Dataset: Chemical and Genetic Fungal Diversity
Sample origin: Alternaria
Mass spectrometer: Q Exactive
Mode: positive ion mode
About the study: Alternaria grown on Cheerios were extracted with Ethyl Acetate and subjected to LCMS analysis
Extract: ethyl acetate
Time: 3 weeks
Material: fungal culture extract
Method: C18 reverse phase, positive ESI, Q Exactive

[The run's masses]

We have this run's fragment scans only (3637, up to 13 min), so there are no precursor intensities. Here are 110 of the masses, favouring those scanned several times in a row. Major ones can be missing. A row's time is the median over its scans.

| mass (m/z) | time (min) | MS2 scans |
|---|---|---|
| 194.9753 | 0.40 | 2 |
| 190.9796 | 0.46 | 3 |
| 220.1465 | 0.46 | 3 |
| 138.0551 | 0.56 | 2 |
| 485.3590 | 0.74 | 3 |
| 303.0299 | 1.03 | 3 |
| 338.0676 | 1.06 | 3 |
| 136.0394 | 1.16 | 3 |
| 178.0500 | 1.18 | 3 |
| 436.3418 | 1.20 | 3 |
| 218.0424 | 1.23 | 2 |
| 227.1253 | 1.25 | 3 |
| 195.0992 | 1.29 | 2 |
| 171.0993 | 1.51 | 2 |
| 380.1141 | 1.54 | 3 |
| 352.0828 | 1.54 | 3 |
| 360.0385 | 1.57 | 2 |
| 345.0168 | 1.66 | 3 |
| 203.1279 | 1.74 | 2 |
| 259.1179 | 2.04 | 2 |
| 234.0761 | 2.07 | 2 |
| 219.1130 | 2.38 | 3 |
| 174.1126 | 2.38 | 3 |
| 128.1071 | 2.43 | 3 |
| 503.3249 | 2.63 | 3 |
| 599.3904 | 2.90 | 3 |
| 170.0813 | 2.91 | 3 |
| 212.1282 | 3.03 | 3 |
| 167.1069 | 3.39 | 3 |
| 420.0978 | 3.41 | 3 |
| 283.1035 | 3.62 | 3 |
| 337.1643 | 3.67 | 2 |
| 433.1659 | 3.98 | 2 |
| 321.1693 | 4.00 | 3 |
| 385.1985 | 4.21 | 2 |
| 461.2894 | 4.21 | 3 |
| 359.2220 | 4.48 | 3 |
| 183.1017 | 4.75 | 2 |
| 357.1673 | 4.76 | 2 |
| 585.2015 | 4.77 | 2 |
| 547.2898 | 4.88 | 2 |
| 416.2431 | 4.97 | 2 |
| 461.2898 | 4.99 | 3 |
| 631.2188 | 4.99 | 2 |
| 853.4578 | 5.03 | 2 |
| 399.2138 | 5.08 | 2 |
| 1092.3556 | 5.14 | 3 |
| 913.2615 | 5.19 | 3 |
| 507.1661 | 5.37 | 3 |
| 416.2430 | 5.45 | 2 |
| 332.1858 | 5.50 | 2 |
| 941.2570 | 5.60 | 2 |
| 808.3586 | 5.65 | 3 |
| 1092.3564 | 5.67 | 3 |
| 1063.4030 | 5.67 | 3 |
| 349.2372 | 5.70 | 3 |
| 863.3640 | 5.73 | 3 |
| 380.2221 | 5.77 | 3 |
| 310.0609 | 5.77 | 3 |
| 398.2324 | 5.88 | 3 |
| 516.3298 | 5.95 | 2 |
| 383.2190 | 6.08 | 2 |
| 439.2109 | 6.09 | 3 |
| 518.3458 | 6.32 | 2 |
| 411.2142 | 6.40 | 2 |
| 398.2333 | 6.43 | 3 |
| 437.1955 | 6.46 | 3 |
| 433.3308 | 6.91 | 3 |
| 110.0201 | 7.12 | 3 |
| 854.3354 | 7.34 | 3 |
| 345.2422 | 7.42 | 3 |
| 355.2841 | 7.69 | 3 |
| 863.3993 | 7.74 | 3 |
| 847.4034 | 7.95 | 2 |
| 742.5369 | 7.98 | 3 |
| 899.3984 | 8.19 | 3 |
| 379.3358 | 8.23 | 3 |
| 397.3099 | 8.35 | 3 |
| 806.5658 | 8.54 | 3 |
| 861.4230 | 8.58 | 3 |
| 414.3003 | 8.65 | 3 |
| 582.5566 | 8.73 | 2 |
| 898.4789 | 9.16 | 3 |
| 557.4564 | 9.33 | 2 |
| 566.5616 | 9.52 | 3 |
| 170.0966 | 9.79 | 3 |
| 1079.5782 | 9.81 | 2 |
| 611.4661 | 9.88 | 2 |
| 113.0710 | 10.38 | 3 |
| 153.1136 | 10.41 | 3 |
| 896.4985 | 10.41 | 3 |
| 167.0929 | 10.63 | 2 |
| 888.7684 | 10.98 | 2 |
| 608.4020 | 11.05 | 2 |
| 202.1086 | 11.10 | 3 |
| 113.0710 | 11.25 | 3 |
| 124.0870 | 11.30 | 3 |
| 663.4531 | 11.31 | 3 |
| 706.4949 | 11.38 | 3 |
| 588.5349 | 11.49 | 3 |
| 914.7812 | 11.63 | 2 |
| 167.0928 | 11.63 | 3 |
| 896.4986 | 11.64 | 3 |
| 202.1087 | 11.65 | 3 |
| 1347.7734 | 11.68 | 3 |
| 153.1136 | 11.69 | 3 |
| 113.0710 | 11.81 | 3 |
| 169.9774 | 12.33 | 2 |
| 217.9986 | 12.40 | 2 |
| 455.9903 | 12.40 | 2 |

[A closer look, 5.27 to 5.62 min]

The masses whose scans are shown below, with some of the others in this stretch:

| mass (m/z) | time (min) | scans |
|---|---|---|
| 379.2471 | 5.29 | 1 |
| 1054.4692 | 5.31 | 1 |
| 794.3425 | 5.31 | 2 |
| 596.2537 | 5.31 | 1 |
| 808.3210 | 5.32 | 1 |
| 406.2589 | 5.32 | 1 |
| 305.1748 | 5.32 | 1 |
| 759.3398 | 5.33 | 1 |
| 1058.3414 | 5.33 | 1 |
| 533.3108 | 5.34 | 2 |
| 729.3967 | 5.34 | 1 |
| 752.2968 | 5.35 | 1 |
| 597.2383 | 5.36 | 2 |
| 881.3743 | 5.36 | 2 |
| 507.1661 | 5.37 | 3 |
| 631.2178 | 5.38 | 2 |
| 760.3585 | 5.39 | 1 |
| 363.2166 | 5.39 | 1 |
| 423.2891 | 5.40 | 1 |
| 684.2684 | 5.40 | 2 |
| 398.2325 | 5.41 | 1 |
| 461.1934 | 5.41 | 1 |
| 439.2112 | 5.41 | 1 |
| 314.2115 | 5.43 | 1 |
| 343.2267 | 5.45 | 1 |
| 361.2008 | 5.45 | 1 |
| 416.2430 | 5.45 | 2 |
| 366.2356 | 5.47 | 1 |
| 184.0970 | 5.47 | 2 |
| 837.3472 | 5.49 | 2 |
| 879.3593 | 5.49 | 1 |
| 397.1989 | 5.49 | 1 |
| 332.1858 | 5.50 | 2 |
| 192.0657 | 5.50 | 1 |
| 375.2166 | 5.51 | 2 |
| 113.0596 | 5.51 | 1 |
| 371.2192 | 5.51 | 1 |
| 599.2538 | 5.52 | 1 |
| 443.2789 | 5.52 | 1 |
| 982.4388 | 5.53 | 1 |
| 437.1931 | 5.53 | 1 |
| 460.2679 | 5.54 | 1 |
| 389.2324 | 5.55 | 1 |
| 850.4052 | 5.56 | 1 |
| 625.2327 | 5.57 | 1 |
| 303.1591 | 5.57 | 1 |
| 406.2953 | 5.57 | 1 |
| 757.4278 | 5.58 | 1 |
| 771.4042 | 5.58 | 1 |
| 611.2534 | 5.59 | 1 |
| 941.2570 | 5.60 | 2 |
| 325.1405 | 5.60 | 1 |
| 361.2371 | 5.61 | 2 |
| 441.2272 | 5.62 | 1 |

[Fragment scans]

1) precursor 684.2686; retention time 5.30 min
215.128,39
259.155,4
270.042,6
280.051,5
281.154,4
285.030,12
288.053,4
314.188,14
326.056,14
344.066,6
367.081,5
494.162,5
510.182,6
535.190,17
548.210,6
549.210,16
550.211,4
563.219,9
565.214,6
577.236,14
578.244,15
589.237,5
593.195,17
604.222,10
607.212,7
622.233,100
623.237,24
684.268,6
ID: Precursor ion composition C34H35FN9O6+; no structure assigned.
Assigned peaks: 215.128: C11H19O4+; 288.053: C12H7FN5O3+; 314.188: C15H25FN3O3+; 535.190: C30H24FN6O3+ (C4H11N3O3 lost); 548.210: C32H27FN5O3+ (C2H8N4O3 lost); 549.210: C25H27N9O6+•; 563.219: C32H28FN6O3+ (C2H7N3O3 lost); 577.236: C33H30FN6O3+ (CH5N3O3 lost); 578.244: C31H29FN9O2+ (C3H6O4 lost); 593.195: C32H26FN6O5+ (C2H9N3O lost); 604.222: C32H27FN9O3+; 607.212: C33H28FN6O5+ (CH7N3O lost); 622.233: C32H29FN9O4+ (C2H6O2 lost); 684.268: C34H35FN9O6+ (precursor)

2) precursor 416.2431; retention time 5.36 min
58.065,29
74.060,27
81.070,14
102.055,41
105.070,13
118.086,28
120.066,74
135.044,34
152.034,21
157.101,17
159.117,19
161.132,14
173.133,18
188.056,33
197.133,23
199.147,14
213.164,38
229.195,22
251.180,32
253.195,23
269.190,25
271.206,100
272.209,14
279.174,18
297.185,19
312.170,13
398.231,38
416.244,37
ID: Ion formula C24H34NO5+; adduct and structure open. Estimated probability 0.99.
Assigned peaks: 58.065: C3H8N+; 74.060: C3H8NO+; 81.070: C6H9+; 102.055: C4H8NO2+; 105.070: C8H9+; 118.086: C5H12NO2+; 120.066: C4H10NO3+; 135.044: C8H7O2+; 152.034: C7H6NO3+; 157.101: C12H13+; 159.117: C12H15+; 161.132: C12H17+; 173.133: C13H17+; 188.056: C7H10NO5+; 197.133: C15H17+; 199.147: C15H19+; 213.164: C16H21+; 229.195: C17H25+ (C7H9NO5 lost); 251.180: C19H23+ (C5H11NO5 lost); 253.195: C19H25+ (C5H9NO5 lost); 269.190: C19H25O+ (C5H9NO4 lost); 271.206: C19H27O+ (C5H7NO4 lost); 279.174: C20H23O+ (C4H11NO4 lost); 297.185: C20H25O2+ (C4H9NO3 lost); 398.231: C24H32NO4+ (H2O lost); 416.244: C24H34NO5+ (precursor)

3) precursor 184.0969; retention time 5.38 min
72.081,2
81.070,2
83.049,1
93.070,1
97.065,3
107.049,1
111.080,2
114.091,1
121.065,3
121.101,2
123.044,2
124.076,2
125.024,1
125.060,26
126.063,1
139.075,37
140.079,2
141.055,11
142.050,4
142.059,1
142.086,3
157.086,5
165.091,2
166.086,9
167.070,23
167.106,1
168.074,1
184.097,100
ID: C9H14NO3+; most likely C9H13NO3 as [M+H]+. No structure assigned. Estimated probability 0.92.
Structure candidates for C9H13NO3 [M+H]+, most likely first: 3-Aipta, CC(=O)C1=C(O)C(C(C)C)NC1=O 15%; not listed 85%
Assigned peaks: 72.081: C4H10N+ (C5H4O3 lost); 81.070: C6H9+ (C3H5NO3 lost); 97.065: C6H9O+ (C3H5NO2 lost); 111.080: C7H11O+ (C2H3NO2 lost); 121.065: C8H9O+ (CH5NO2 lost); 123.044: C7H7O2+ (C2H7NO lost); 124.076: C7H10NO+ (C2H4O2 lost); 125.060: C7H9O2+ (C2H5NO lost); 139.075: C8H11O2+ (CH3NO lost); 141.055: C7H9O3+ (C2H5N lost); 142.050: C6H8NO3+ (C3H6 lost); 142.086: C7H12NO2+ (C2H2O lost); 157.086: C8H13O3+ (HCN lost); 166.086: C9H12NO2+ (H2O lost); 167.070: C9H11O3+ (NH3 lost); 184.097: C9H14NO3+ (precursor)

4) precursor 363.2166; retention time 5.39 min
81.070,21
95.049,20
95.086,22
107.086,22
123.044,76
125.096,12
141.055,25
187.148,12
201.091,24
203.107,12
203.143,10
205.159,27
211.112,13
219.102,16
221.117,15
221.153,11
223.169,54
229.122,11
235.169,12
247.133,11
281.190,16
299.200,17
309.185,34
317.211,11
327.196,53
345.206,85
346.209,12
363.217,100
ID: Ion formula C21H31O5+; adduct and structure open. Estimated probability 1.00. Class: Prenol lipids.
Assigned peaks: 81.070: C6H9+; 95.049: C6H7O+; 95.086: C7H11+; 107.086: C8H11+; 123.044: C7H7O2+; 125.096: C8H13O+; 141.055: C7H9O3+; 187.148: C14H19+ (C7H12O5 lost); 201.091: C13H13O2+ (C8H18O3 lost); 203.107: C13H15O2+ (C8H16O3 lost); 203.143: C14H19O+ (C7H12O4 lost); 205.159: C14H21O+ (C7H10O4 lost); 219.102: C13H15O3+ (C8H16O2 lost); 221.117: C13H17O3+ (C8H14O2 lost); 221.153: C14H21O2+ (C7H10O3 lost); 223.169: C14H23O2+ (C7H8O3 lost); 229.122: C15H17O2+ (C6H14O3 lost); 235.169: C15H23O2+ (C6H8O3 lost); 247.133: C15H19O3+ (C6H12O2 lost); 281.190: C20H25O+; 299.200: C20H27O2+ (CH2O2 + H2O lost); 309.185: C21H25O2+ (3 H2O lost); 317.211: C20H29O3+ (CH2O2 lost); 327.196: C21H27O3+ (2 H2O lost); 345.206: C21H29O4+ (H2O lost); 363.217: C21H31O5+ (precursor)

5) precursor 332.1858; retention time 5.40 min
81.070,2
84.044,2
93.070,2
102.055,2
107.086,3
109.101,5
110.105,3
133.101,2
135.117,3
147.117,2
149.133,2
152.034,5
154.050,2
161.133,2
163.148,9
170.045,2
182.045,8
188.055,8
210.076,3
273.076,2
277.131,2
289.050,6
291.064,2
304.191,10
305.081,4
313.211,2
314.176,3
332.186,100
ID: Ion formula C19H26NO4+; adduct and structure open. Estimated probability 1.00.
Assigned peaks: 81.070: C6H9+; 84.044: C4H6NO+; 93.070: C7H9+; 102.055: C4H8NO2+; 107.086: C8H11+; 109.101: C8H13+; 133.101: C10H13+ (C9H13NO4 lost); 135.117: C10H15+ (C9H11NO4 lost); 147.117: C11H15+ (C8H11NO4 lost); 149.133: C11H17+ (C8H9NO4 lost); 152.034: C7H6NO3+ (C12H20O lost); 154.050: C7H8NO3+ (C12H18O lost); 161.133: C12H17+ (C7H9NO4 lost); 163.148: C12H19+ (C7H7NO4 lost); 170.045: C7H8NO4+ (C12H18 lost); 182.045: C8H8NO4+ (C11H18 lost); 210.076: C10H12NO4+ (C9H14 lost); 277.131: C15H19NO4+•; 304.191: C18H26NO3+ (CO lost); 314.176: C19H24NO3+ (H2O lost); 332.186: C19H26NO4+ (precursor)

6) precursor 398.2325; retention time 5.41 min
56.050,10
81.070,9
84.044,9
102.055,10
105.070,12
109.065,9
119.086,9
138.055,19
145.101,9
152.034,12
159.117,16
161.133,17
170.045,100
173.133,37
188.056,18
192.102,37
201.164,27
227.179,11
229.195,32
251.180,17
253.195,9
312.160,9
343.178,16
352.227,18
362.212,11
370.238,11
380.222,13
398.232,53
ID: Ion formula C24H32NO4+; adduct and structure open. Estimated probability 1.00.
Assigned peaks: 56.050: C3H6N+; 81.070: C6H9+; 84.044: C4H6NO+; 102.055: C4H8NO2+; 105.070: C8H9+; 109.065: C7H9O+; 119.086: C9H11+; 138.055: C7H8NO2+; 145.101: C11H13+; 152.034: C7H6NO3+; 159.117: C12H15+; 161.133: C12H17+; 170.045: C7H8NO4+; 173.133: C13H17+; 192.102: C11H14NO2+; 201.164: C15H21+ (C9H11NO4 lost); 227.179: C17H23+ (C7H9NO4 lost); 229.195: C17H25+ (C7H7NO4 lost); 251.180: C19H23+ (C5H9NO4 lost); 253.195: C19H25+ (C5H7NO4 lost); 312.160: C19H22NO3+ (C5H10O lost); 343.178: C20H25NO4+•; 352.227: C23H30NO2+ (CH2O2 lost); 362.212: C24H28NO2+ (2 H2O lost); 370.238: C23H32NO3+ (CO lost); 380.222: C24H30NO3+ (H2O lost); 398.232: C24H32NO4+ (precursor)

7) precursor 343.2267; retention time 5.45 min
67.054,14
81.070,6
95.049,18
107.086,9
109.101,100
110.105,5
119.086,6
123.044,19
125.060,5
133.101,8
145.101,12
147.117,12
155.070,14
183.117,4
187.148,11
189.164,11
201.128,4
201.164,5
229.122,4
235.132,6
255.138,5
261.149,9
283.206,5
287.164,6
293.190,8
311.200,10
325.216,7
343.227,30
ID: Ion formula C22H31O3+; adduct and structure open. Estimated probability 1.00.
Assigned peaks: 67.054: C5H7+; 81.070: C6H9+; 95.049: C6H7O+; 107.086: C8H11+; 109.101: C8H13+; 119.086: C9H11+; 123.044: C7H7O2+; 125.060: C7H9O2+; 133.101: C10H13+; 145.101: C11H13+ (C11H18O3 lost); 147.117: C11H15+ (C11H16O3 lost); 155.070: C8H11O3+ (C14H20 lost); 183.117: C14H15+ (C8H16O3 lost); 187.148: C14H19+ (C8H12O3 lost); 189.164: C14H21+ (C8H10O3 lost); 201.128: C14H17O+ (C8H14O2 lost); 201.164: C15H21+ (C7H10O3 lost); 229.122: C15H17O2+ (C7H14O lost); 235.132: C14H19O3+ (C8H12 lost); 255.138: C17H19O2+ (C5H12O lost); 261.149: C16H21O3+ (C6H10 lost); 283.206: C20H27O+ (C2H4O2 lost); 287.164: C18H23O3+ (C4H8 lost); 293.190: C21H25O+; 311.200: C21H27O2+ (CH4O lost); 325.216: C22H29O2+ (H2O lost); 343.227: C22H31O3+ (precursor)

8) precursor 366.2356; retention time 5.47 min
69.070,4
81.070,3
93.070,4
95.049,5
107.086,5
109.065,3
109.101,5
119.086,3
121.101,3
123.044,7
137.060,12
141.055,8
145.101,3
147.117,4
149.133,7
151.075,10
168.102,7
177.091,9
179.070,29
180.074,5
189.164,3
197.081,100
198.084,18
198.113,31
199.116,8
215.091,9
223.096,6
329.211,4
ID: C21H33O5+; most likely C21H32O5 as [M+H]+. No structure assigned. What was isolated is the M+1 isotope of that ion. Estimated probability 0.90.

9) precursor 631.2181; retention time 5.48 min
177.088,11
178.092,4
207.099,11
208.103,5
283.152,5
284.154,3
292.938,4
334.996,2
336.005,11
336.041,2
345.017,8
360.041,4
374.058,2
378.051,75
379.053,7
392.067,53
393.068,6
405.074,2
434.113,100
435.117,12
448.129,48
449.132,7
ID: Unknown.

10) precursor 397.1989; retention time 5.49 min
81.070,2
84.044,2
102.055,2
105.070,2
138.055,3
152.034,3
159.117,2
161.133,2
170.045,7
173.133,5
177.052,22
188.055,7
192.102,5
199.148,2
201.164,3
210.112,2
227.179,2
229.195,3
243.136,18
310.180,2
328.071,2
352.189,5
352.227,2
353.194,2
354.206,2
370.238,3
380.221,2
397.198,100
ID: C22H30NaO5+; most likely C22H30O5 as [M+Na]+. No structure assigned. Estimated probability 0.86.
Assigned peaks: 81.070: C6H9+; 105.070: C8H9+; 159.117: C12H15+; 161.133: C12H17+; 173.133: C13H17+; 177.052: C8H10NaO3+; 199.148: C15H19+ (C7H11NaO5 lost); 201.164: C15H21+ (C7H9NaO5 lost); 227.179: C17H23+ (C5H7NaO5 lost); 229.195: C17H25+ (C5H5NaO5 lost); 243.136: C14H20NaO2+ (C8H10O3 lost); 397.198: C22H30NaO5+ (precursor)

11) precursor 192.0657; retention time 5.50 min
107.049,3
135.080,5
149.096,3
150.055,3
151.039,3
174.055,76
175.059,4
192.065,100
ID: Ion formula C10H10NO3+; adduct and structure open. Estimated probability 1.00.
Assigned peaks: 174.055: C10H8NO2+ (H2O lost); 192.065: C10H10NO3+ (precursor)

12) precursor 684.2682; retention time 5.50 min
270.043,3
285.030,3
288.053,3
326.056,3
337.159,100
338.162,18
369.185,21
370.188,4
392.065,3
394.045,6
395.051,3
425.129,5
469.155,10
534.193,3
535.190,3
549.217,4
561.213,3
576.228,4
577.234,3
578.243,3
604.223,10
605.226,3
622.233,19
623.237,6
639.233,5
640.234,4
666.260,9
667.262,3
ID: Tentative formulas, best first: C39H39N3NaO7+ 0.15.

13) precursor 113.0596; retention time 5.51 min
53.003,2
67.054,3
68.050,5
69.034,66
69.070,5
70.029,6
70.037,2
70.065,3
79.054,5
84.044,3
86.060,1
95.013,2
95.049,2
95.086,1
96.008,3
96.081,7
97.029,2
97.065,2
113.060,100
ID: Ion formula C6H9O2+; adduct and structure open. May be an in-source fragment. Estimated probability 1.00.
Assigned peaks: 67.054: C5H7+ (CH2O2 lost); 69.034: C4H5O+ (C2H4O lost); 69.070: C5H9+ (CO2 lost); 113.060: C6H9O2+ (precursor)

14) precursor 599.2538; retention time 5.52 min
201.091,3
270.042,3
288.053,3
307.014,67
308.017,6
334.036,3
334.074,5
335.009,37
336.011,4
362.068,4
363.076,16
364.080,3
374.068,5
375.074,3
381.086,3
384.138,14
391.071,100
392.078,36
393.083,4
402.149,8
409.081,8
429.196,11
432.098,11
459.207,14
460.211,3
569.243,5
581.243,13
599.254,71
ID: Mass differences fit H2O to 581.243. Tentative formulas, best first: C30H39N4O7S+ 0.17.

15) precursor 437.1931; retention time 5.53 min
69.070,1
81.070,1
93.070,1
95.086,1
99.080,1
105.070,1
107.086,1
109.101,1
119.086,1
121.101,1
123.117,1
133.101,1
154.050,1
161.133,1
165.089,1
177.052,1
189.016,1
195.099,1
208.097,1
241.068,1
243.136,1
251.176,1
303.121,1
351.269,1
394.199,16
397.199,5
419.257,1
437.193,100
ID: Tentative composition C24H30NaO6+.

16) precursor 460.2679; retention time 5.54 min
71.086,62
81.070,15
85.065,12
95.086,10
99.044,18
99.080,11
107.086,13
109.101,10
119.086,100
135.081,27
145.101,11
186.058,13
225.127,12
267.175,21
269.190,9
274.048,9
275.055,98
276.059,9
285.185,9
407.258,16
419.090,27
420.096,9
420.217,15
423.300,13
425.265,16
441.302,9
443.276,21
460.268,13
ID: Tentative composition C26H38NO6+. This scan alone may not settle the call. Estimated probability 0.82.
Assigned peaks: 71.086: C5H11+; 81.070: C6H9+; 85.065: C5H9O+; 95.086: C7H11+; 99.044: C5H7O2+; 99.080: C6H11O+; 107.086: C8H11+; 109.101: C8H13+; 119.086: C9H11+; 135.081: C9H11O+; 145.101: C11H13+; 225.127: C16H17O+; 267.175: C19H23O+ (C7H15NO5 lost); 269.190: C19H25O+ (C7H13NO5 lost); 275.055: C14H11O6+ (C12H27N lost); 285.185: C19H25O2+ (C7H13NO4 lost); 460.268: C26H38NO6+ (precursor)

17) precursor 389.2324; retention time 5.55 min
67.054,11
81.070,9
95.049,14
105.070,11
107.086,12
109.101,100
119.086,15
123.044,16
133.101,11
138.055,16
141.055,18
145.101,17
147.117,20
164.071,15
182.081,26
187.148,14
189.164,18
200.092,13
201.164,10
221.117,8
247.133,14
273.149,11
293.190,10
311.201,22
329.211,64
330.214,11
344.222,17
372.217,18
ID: C23H33O5+; most likely C23H32O5 as [M+H]+. No structure assigned. Estimated probability 0.81. Class: Prenol lipids.
Assigned peaks: 67.054: C5H7+; 81.070: C6H9+; 95.049: C6H7O+; 105.070: C8H9+; 107.086: C8H11+; 109.101: C8H13+; 119.086: C9H11+; 123.044: C7H7O2+; 133.101: C10H13+; 141.055: C7H9O3+; 145.101: C11H13+; 147.117: C11H15+; 187.148: C14H19+; 189.164: C14H21+; 201.164: C15H21+ (C8H12O5 lost); 221.117: C13H17O3+ (C10H16O2 lost); 247.133: C15H19O3+ (C8H14O2 lost); 273.149: C17H21O3+ (C6H12O2 lost); 293.190: C21H25O+; 311.201: C21H27O2+ (C2H6O3 lost); 329.211: C21H29O3+ (C2H4O2 lost)

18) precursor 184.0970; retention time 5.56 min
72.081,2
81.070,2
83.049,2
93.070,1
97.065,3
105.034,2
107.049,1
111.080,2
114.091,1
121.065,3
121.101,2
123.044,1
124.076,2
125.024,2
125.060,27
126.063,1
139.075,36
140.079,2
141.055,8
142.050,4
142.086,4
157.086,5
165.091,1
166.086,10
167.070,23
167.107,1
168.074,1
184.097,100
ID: C9H14NO3+; most likely C9H13NO3 as [M+H]+. No structure assigned. Estimated probability 0.92.
Structure candidates for C9H13NO3 [M+H]+, most likely first: 3-Aipta, CC(=O)C1=C(O)C(C(C)C)NC1=O 15%; not listed 85%
Assigned peaks: 72.081: C4H10N+ (C5H4O3 lost); 81.070: C6H9+ (C3H5NO3 lost); 83.049: C5H7O+ (C4H7NO2 lost); 97.065: C6H9O+ (C3H5NO2 lost); 105.034: C7H5O+; 111.080: C7H11O+ (C2H3NO2 lost); 121.065: C8H9O+ (CH5NO2 lost); 124.076: C7H10NO+ (C2H4O2 lost); 125.024: C6H5O3+ (C3H9N lost); 125.060: C7H9O2+ (C2H5NO lost); 139.075: C8H11O2+ (CH3NO lost); 141.055: C7H9O3+ (C2H5N lost); 142.050: C6H8NO3+ (C3H6 lost); 142.086: C7H12NO2+ (C2H2O lost); 157.086: C8H13O3+ (HCN lost); 166.086: C9H12NO2+ (H2O lost); 167.070: C9H11O3+ (NH3 lost); 184.097: C9H14NO3+ (precursor)

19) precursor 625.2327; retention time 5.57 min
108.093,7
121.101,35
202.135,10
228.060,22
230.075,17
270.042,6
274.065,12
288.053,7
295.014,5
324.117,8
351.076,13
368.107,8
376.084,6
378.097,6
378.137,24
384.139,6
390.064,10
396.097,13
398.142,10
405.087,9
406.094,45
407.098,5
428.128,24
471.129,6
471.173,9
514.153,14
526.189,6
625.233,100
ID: Low-mass fragments fit 121.101 C9H13+. Tentative formulas, best first: C20H42N4O16P+ 0.12.

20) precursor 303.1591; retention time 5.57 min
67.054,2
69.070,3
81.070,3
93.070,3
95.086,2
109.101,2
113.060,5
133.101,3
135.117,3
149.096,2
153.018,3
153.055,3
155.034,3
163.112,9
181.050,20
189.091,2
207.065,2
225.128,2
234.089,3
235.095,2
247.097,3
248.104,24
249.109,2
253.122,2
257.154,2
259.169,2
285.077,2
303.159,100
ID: Ion formula C18H23O4+; adduct and structure open. Estimated probability 0.98.
Assigned peaks: 67.054: C5H7+; 69.070: C5H9+; 81.070: C6H9+; 93.070: C7H9+; 95.086: C7H11+; 109.101: C8H13+ (C10H10O4 lost); 113.060: C6H9O2+ (C12H14O2 lost); 133.101: C10H13+ (C8H10O4 lost); 135.117: C10H15+ (C8H8O4 lost); 149.096: C10H13O+ (C8H10O3 lost); 153.018: C7H5O4+ (C11H18 lost); 153.055: C8H9O3+ (C10H14O lost); 155.034: C7H7O4+ (C11H16 lost); 163.112: C11H15O+ (C7H8O3 lost); 181.050: C9H9O4+ (C9H14 lost); 189.091: C12H13O2+ (C6H10O2 lost); 207.065: C11H11O4+ (C7H12 lost); 225.128: C16H17O+ (C2H6O3 lost); 234.089: C13H14O4+•; 247.097: C14H15O4+ (C4H8 lost); 248.104: C14H16O4+•; 253.122: C17H17O2+; 257.154: C17H21O2+ (CH2O2 lost); 259.169: C17H23O2+ (CO2 lost); 303.159: C18H23O4+ (precursor)

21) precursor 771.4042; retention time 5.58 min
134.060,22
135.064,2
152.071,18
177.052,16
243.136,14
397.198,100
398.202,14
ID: Tentative composition C44H60NaO10+. Estimated probability 0.66.
Assigned peaks: 177.052: C8H10NaO3+; 243.136: C14H20NaO2+; 397.198: C22H30NaO5+

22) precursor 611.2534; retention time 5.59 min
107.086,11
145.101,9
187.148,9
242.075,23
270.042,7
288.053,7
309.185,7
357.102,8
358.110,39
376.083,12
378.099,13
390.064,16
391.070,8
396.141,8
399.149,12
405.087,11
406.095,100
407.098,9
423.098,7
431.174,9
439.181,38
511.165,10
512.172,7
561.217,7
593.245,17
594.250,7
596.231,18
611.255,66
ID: Level 4: C29H32F2N8O5 | [M+H]+.
Assigned peaks: 107.086: C8H11+; 145.101: C11H13+; 187.148: C14H19+; 376.083: C19H11FN5O3+; 378.099: C19H13FN5O3+; 423.098: C15H13F2N8O5+ (C14H20 lost); 511.165: C23H21F2N8O4+ (C6H12O lost); 561.217: C28H27F2N8O3+; 593.245: C29H31F2N8O4+ (H2O lost); 596.231: C28H30F2N8O5+•; 611.255: C29H33F2N8O5+ (precursor)

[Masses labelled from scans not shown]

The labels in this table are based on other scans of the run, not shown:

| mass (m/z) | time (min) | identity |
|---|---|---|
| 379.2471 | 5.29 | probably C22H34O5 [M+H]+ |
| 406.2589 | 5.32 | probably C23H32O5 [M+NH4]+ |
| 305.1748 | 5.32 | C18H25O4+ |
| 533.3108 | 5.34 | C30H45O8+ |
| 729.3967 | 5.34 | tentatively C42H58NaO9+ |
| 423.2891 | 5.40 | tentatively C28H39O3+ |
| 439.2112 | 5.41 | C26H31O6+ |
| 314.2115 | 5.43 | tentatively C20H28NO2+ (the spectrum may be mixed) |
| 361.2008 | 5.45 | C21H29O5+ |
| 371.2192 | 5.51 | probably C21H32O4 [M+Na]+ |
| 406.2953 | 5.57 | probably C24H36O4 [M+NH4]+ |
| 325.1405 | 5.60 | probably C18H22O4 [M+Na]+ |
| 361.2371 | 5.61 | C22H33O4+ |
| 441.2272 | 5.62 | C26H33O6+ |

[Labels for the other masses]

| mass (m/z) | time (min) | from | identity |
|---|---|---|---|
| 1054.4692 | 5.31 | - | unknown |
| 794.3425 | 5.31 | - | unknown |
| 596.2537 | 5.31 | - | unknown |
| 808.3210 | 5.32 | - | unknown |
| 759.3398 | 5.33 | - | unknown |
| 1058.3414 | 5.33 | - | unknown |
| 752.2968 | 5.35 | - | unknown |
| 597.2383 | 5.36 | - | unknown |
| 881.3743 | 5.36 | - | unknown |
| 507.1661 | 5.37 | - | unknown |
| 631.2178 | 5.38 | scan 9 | unknown |
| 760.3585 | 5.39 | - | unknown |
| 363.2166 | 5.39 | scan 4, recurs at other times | C21H31O5+ (perhaps background, or a peak's tail) |
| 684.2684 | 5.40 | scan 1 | C34H35FN9O6+ |
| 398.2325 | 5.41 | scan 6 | C24H32NO4+ |
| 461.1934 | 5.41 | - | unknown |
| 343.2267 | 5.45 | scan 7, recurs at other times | C22H31O3+ (perhaps background, or a peak's tail) |
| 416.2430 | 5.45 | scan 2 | C24H34NO5+ |
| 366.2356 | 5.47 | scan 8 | perhaps an isotope peak of C21H33O5+ |
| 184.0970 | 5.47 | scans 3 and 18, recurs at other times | probably C9H13NO3 [M+H]+ (perhaps background, or a peak's tail) |
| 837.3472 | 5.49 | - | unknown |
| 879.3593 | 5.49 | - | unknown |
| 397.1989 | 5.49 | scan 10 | probably C22H30O5 [M+Na]+ |
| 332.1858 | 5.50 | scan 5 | C19H26NO4+ |
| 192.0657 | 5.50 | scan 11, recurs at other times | C10H10NO3+ (perhaps background, or a peak's tail) |
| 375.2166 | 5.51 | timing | probably [M+H]+ of the molecule that gives 397.1989 (C22H30O5) |
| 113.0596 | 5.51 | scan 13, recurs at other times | C6H9O2+ (perhaps background, or a peak's tail) |
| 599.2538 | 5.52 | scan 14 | unknown |
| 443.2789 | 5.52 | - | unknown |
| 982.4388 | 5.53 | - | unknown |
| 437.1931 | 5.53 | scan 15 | tentatively C24H30NaO6+ |
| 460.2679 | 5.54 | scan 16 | tentatively C26H38NO6+ |
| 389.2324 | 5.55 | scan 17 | probably C23H32O5 [M+H]+ |
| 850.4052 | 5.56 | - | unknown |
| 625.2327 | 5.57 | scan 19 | unknown |
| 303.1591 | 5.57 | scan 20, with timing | probably [M+H]+ of the molecule that gives 325.1405 (C18H22O4) |
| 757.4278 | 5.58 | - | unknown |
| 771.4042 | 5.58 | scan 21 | tentatively C44H60NaO10+ |
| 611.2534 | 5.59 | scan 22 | probably C29H32F2N8O5 [M+H]+ |
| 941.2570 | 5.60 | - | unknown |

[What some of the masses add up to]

- At 5.49 min, 2 masses probably come from one molecule, C22H30O5: 397.1989 [M+Na]+ and 375.2166 [M+H]+.
- At 5.60 min, 2 masses probably come from one molecule, C18H22O4: 325.1405 [M+Na]+ and 303.1591 [M+H]+.